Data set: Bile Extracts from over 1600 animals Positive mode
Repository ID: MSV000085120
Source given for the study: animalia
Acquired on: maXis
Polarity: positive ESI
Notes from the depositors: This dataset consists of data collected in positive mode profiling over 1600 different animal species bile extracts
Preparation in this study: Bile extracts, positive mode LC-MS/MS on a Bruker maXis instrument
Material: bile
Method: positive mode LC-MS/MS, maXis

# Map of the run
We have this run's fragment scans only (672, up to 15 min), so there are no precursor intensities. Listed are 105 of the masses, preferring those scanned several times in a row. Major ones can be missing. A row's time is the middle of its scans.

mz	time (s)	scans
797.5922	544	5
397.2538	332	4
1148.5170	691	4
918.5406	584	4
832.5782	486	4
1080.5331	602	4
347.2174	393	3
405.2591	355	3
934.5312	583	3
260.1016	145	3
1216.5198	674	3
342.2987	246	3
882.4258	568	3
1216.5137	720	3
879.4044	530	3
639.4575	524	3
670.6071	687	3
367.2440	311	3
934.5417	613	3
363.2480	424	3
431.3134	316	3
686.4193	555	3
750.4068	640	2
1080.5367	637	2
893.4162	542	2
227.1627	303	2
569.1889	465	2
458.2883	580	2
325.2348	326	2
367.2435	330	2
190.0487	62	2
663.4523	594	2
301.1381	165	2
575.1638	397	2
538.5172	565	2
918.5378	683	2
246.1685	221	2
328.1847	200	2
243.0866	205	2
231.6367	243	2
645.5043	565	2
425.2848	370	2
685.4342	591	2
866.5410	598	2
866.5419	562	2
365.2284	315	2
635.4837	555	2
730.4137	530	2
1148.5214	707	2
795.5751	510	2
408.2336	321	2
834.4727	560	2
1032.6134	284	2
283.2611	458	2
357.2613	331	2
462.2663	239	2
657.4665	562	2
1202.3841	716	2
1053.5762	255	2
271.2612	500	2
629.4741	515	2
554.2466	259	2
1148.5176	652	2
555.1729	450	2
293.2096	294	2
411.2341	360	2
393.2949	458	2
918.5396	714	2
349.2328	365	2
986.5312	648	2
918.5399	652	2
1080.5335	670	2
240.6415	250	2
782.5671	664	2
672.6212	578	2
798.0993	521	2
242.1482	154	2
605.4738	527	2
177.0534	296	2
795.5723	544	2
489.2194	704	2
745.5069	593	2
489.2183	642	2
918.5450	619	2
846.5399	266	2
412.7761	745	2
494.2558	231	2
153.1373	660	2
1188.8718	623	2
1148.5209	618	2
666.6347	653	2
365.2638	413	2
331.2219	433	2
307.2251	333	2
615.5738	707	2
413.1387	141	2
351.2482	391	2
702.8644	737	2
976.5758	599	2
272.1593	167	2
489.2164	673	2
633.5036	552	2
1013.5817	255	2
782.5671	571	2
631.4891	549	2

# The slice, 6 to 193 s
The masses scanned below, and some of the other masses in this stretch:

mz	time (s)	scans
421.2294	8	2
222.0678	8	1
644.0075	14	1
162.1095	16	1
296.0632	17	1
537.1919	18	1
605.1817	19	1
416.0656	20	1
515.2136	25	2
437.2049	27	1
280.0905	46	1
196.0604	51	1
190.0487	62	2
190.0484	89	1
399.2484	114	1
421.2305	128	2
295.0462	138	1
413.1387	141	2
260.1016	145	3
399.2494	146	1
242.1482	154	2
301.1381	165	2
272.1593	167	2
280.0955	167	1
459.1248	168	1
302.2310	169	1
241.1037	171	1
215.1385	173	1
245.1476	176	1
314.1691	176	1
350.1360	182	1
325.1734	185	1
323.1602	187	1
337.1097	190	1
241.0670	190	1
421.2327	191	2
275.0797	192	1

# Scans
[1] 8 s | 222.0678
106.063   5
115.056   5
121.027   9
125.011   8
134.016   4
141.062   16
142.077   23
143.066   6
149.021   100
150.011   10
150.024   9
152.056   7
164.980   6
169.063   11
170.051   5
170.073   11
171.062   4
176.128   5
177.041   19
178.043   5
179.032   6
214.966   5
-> Composition C12H13ClNO+; not identified further. This scan alone may not settle the call. Some main peaks are unassigned, so the spectrum may be mixed.

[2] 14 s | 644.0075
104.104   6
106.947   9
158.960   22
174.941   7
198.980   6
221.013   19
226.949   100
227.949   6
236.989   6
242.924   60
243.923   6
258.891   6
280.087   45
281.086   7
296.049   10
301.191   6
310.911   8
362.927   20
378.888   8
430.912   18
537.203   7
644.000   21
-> Likely inorganic or metal-containing ion. This scan alone may not settle the call.

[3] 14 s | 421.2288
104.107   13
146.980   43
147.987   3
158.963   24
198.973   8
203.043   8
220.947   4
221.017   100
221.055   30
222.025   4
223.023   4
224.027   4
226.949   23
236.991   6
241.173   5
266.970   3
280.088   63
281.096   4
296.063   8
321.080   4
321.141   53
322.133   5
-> [M+Na]+ of C18H39O7P; best candidate, uncertain: Tri(butoxyethyl)phosphate, CCCCOCCOP(=O)(OCCOCCCC)OCCOCCCC. Class: Organic phosphoric acids and derivatives.
Fragment ions: 146.980: C2H5NaO4P+; 203.043: C6H13NaO4P+; 221.017: C5H11NaO6P+; 321.141: C12H27NaO6P+
Chance of each structure for C18H39O7P [M+Na]+: Tri(butoxyethyl)phosphate, CCCCOCCOP(=O)(OCCOCCCC)OCCOCCCC 58%; none of these 42%

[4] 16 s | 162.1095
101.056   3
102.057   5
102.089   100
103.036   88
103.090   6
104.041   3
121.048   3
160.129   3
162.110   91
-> Neutral losses: C3H9N to 103.036, C2H4O2 to 102.089. No formula scored well. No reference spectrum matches.

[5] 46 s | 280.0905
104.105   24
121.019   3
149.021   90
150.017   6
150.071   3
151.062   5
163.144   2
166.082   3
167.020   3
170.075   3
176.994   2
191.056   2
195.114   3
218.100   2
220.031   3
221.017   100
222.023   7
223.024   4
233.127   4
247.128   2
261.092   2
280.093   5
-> [M+Na]+ of C8H20NO6P, probably Glycero-3-phosphocholine, C[N+](C)(C)CCOP(=O)([O-])OCC(O)CO. Class: Glycerophospholipids.
Fragment ions: 221.017: C5H11NaO6P+ from *CCOP(=O)([O-])OCC(O)CO; 280.093: C8H20NNaO6P+ precursor
Chance of each structure for C8H20NO6P [M+Na]+: Glycero-3-phosphocholine, C[N+](C)(C)CCOP(=O)([O-])OCC(O)CO 86%; beta-glycerylphosphocholine, C[N+](C)(C)CCOP(=O)([O-])OC(CO)CO 4%; none of these 10%

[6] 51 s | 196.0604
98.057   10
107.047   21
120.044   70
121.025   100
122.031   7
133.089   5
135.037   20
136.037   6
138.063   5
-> Composition C9H10NO4+; not identified further. This scan alone may not settle the call. Some main peaks are unassigned, so the spectrum may be mixed.

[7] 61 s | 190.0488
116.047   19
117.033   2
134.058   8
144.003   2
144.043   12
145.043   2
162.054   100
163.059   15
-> [M+H]+ of C10H7NO3, probably Kynurenic acid, O=C(O)c1cc(=O)c2ccccc2[nH]1.
Fragment ions: 134.058: C8H8NO+ (C2O2 lost); 144.043: C9H6NO+ (CH2O2 lost); 162.054: C9H8NO2+ (CO lost)
Chance of each structure for C10H7NO3 [M+H]+: Kynurenic acid, O=C(O)c1cc(=O)c2ccccc2[nH]1 79%; 8-hydroxy-2-quinolinecarboxylic acid, O=C(O)c1ccc2cccc(O)c2n1 5%; none of these 16%

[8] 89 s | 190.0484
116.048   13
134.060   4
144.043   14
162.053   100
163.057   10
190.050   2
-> [M+H]+ of C10H7NO3, probably Kynurenic acid, O=C(O)c1cc(=O)c2ccccc2[nH]1.
Fragment ions: 116.048: C8H6N+ (C2H2O3 lost); 144.043: C9H6NO+ (CH2O2 lost); 162.053: C9H8NO2+ (CO lost); 190.050: C10H8NO3+ precursor
Chance of each structure for C10H7NO3 [M+H]+: Kynurenic acid, O=C(O)c1cc(=O)c2ccccc2[nH]1 80%; 8-hydroxy-2-quinolinecarboxylic acid, O=C(O)c1ccc2cccc(O)c2n1 5%; none of these 15%

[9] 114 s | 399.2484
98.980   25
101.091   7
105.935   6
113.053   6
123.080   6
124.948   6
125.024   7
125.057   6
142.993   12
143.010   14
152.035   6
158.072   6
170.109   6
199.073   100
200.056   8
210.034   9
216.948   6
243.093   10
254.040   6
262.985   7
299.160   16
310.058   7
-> Best ion formula, uncertain: C18H40O7P+.

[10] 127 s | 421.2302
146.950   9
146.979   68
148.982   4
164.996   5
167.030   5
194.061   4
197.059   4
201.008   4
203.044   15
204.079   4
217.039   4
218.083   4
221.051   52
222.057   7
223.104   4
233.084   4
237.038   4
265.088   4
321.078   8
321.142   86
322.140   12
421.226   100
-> C18H39NaO7P+; most likely C18H39O7P as [M+Na]+. No structure assigned.

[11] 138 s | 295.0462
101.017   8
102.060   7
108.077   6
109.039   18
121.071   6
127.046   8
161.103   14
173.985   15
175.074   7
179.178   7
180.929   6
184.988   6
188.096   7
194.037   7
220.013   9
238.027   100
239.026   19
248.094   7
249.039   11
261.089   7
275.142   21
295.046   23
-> Best ion formula, uncertain: C13H12ClN2O4+.
Fragment ions: 109.039: C5H5N2O+; 175.074: C11H11O2+; 220.013: C11H7ClNO2+ (C2H5NO2 lost); 238.027: C11H9ClNO3+ (C2H3NO lost); 295.046: C13H12ClN2O4+ precursor
Chance of each structure for C13H11ClN2O4 [M+H]+: Cc1nc(C(=O)NCC(=O)O)c(O)c2ccc(Cl)cc12 20%; none of these 80%

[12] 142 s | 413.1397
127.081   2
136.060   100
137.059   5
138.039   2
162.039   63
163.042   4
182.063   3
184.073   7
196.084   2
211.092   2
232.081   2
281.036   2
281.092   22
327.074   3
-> [M+H]+ of C15H20N6O8, probably N6-Threonylcarbamoyladenosine, CC(O)C(NC(=O)Nc1ncnc2c1ncn2C1OC(CO)C(O)C1O)C(=O)O.
Fragment ions: 137.059: C8H9O2+
Chance of each structure for C15H20N6O8 [M+H]+: N6-Threonylcarbamoyladenosine, CC(O)C(NC(=O)Nc1ncnc2c1ncn2C1OC(CO)C(O)C1O)C(=O)O 73%; none of these 27%

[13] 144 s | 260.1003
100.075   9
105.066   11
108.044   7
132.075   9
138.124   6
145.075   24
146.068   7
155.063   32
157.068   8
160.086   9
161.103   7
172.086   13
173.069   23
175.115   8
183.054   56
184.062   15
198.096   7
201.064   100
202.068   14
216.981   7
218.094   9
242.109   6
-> C13H14N3O3+; most likely C13H13N3O3 as [M+H]+. No structure assigned. This scan alone may not settle the call.
Fragment ions: 100.075: C5H10NO+; 105.066: C3H9N2O2+; 108.044: C6H6NO+; 145.075: C9H9N2+; 160.086: C9H10N3+; 172.086: C10H10N3+ (C3H4O3 lost); 173.069: C10H9N2O+ (C3H5NO2 lost); 183.054: C11H7N2O+ (C2H7NO2 lost); 201.064: C11H9N2O2+ (C2H5NO lost)
Chance of each structure for C13H13N3O3 [M+H]+: 2-acetamido-3-quinoxalin-2-ylpropanoic acid, CC(=O)NC(Cc1cnc2ccccc2n1)C(=O)O 7%; CC(=O)NC(Cc1ncnc2ccccc12)C(=O)O (in silico) 3%; none of these 90%

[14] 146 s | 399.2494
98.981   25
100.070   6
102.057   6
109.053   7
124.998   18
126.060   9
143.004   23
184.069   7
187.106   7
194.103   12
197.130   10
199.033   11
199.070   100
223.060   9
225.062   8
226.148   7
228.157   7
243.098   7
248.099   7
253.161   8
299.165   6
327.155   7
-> [M+H]+ of C18H39O7P; best candidate, uncertain: Tri(butoxyethyl)phosphate, CCCCOCCOP(=O)(OCCOCCCC)OCCOCCCC.
Fragment ions: 124.998: C2H6O4P+; 199.070: C6H16O5P+; 243.098: C8H20O6P+; 327.155: C13H28O7P+ (C5H12 lost)
Chance of each structure for C18H39O7P [M+H]+: Tri(butoxyethyl)phosphate, CCCCOCCOP(=O)(OCCOCCCC)OCCOCCCC 65%; tris[1-(2-methylpropoxy)ethyl] phosphate, CC(C)COC(C)OP(=O)(OC(C)OCC(C)C)OC(C)OCC(C)C 21%; none of these 14%

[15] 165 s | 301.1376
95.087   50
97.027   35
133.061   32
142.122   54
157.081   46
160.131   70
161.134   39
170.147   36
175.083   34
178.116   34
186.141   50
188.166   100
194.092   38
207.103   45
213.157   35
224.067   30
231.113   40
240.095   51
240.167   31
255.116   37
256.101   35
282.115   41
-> No formula scored well. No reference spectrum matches.

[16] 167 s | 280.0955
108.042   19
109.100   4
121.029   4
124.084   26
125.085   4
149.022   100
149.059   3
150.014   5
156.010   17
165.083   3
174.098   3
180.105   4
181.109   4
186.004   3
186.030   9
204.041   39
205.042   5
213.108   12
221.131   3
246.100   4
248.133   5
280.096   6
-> Best ion formula, uncertain: C17H14NO3+. Some main peaks are unassigned, so the spectrum may be mixed.

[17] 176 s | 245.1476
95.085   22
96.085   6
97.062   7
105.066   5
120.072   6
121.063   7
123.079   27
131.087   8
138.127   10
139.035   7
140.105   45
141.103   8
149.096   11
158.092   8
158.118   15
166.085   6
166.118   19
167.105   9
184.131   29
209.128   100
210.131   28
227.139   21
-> C11H21N2O4+; most likely C11H20N2O4 as [M+H]+. No structure assigned.
Fragment ions: 95.085: C7H11+; 121.063: C8H9O+; 123.079: C8H11O+; 138.127: C9H16N+; 140.105: C8H14NO+; 149.096: C10H13O+; 166.085: C9H12NO2+; 167.105: C10H15O2+ (CH6N2O2 lost); 184.131: C10H18NO2+ (CH3NO2 lost); 209.128: C11H17N2O2+ (2 H2O lost); 227.139: C11H19N2O3+ (H2O lost)

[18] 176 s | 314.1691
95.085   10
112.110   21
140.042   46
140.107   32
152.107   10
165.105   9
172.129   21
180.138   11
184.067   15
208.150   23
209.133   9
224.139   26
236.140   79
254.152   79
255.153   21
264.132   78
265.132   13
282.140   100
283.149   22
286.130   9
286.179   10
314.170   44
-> Small ions: 152.107 C9H14NO+, 140.107 C8H14NO+, 95.085 C7H11+. No formula scored well. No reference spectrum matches.

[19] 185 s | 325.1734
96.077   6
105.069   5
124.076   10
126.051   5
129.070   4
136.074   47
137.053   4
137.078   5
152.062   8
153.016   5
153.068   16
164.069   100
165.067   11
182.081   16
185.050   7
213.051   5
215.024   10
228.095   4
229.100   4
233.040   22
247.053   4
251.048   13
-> Best ion formula, uncertain: C16H25N2O5+. The call may need more than this one scan.
Fragment ions: 105.069: C8H9+; 136.074: C8H10NO+; 153.016: C7H5O4+; 153.068: C12H9+; 164.069: C9H10NO2+; 165.067: C13H9+; 182.081: C9H12NO3+

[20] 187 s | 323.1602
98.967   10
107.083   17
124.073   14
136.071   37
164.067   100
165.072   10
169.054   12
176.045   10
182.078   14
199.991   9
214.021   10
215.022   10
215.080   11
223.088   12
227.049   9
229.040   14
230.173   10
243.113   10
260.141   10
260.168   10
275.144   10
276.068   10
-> Composition C16H23N2O5+; not identified further. This scan alone may not settle the call.

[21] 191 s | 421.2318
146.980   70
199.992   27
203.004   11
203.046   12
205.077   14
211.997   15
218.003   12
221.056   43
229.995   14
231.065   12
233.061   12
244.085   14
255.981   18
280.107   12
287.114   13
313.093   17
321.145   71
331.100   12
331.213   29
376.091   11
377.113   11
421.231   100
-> Best ion formula, uncertain: C18H39NaO7P+.

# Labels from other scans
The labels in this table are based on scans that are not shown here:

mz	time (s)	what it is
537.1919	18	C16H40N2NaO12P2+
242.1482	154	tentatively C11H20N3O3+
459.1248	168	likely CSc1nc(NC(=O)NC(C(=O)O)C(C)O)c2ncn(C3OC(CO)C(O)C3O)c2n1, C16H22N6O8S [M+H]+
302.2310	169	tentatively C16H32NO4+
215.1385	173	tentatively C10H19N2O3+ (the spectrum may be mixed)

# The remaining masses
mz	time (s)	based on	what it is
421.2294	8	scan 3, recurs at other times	tentatively Tri(butoxyethyl)phosphate, C18H39O7P [M+Na]+, usually a lab contaminant (perhaps background, or a peak's tail)
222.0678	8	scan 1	probably C12H13ClNO+ (the spectrum may be mixed)
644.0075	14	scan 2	probably an inorganic or metal-containing ion
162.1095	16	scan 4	unlabelled
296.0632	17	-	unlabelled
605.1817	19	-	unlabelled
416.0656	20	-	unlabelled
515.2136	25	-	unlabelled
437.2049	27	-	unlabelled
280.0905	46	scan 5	likely Glycero-3-phosphocholine, C8H20NO6P [M+Na]+
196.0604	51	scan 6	probably C9H10NO4+ (the spectrum may be mixed)
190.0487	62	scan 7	likely Kynurenic acid, C10H7NO3 [M+H]+
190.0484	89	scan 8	likely Kynurenic acid, C10H7NO3 [M+H]+
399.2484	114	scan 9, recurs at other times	tentatively C18H40O7P+ (perhaps background, or a peak's tail)
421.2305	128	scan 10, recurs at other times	probably C18H39O7P [M+Na]+ (perhaps background, or a peak's tail)
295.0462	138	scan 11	tentatively C13H12ClN2O4+
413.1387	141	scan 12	likely N6-Threonylcarbamoyladenosine, C15H20N6O8 [M+H]+
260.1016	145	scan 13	probably C13H13N3O3 [M+H]+
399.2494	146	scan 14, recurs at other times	tentatively Tri(butoxyethyl)phosphate, C18H39O7P [M+H]+, usually a lab contaminant (perhaps background, or a peak's tail)
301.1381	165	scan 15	unlabelled
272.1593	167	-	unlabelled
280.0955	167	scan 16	tentatively C17H14NO3+ (the spectrum may be mixed)
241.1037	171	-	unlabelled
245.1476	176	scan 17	probably C11H20N2O4 [M+H]+
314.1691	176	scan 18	unlabelled
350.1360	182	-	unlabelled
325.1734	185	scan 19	tentatively C16H25N2O5+
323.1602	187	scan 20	probably C16H23N2O5+
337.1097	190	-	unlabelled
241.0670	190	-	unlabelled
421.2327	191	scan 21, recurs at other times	tentatively C18H39NaO7P+ (perhaps background, or a peak's tail)
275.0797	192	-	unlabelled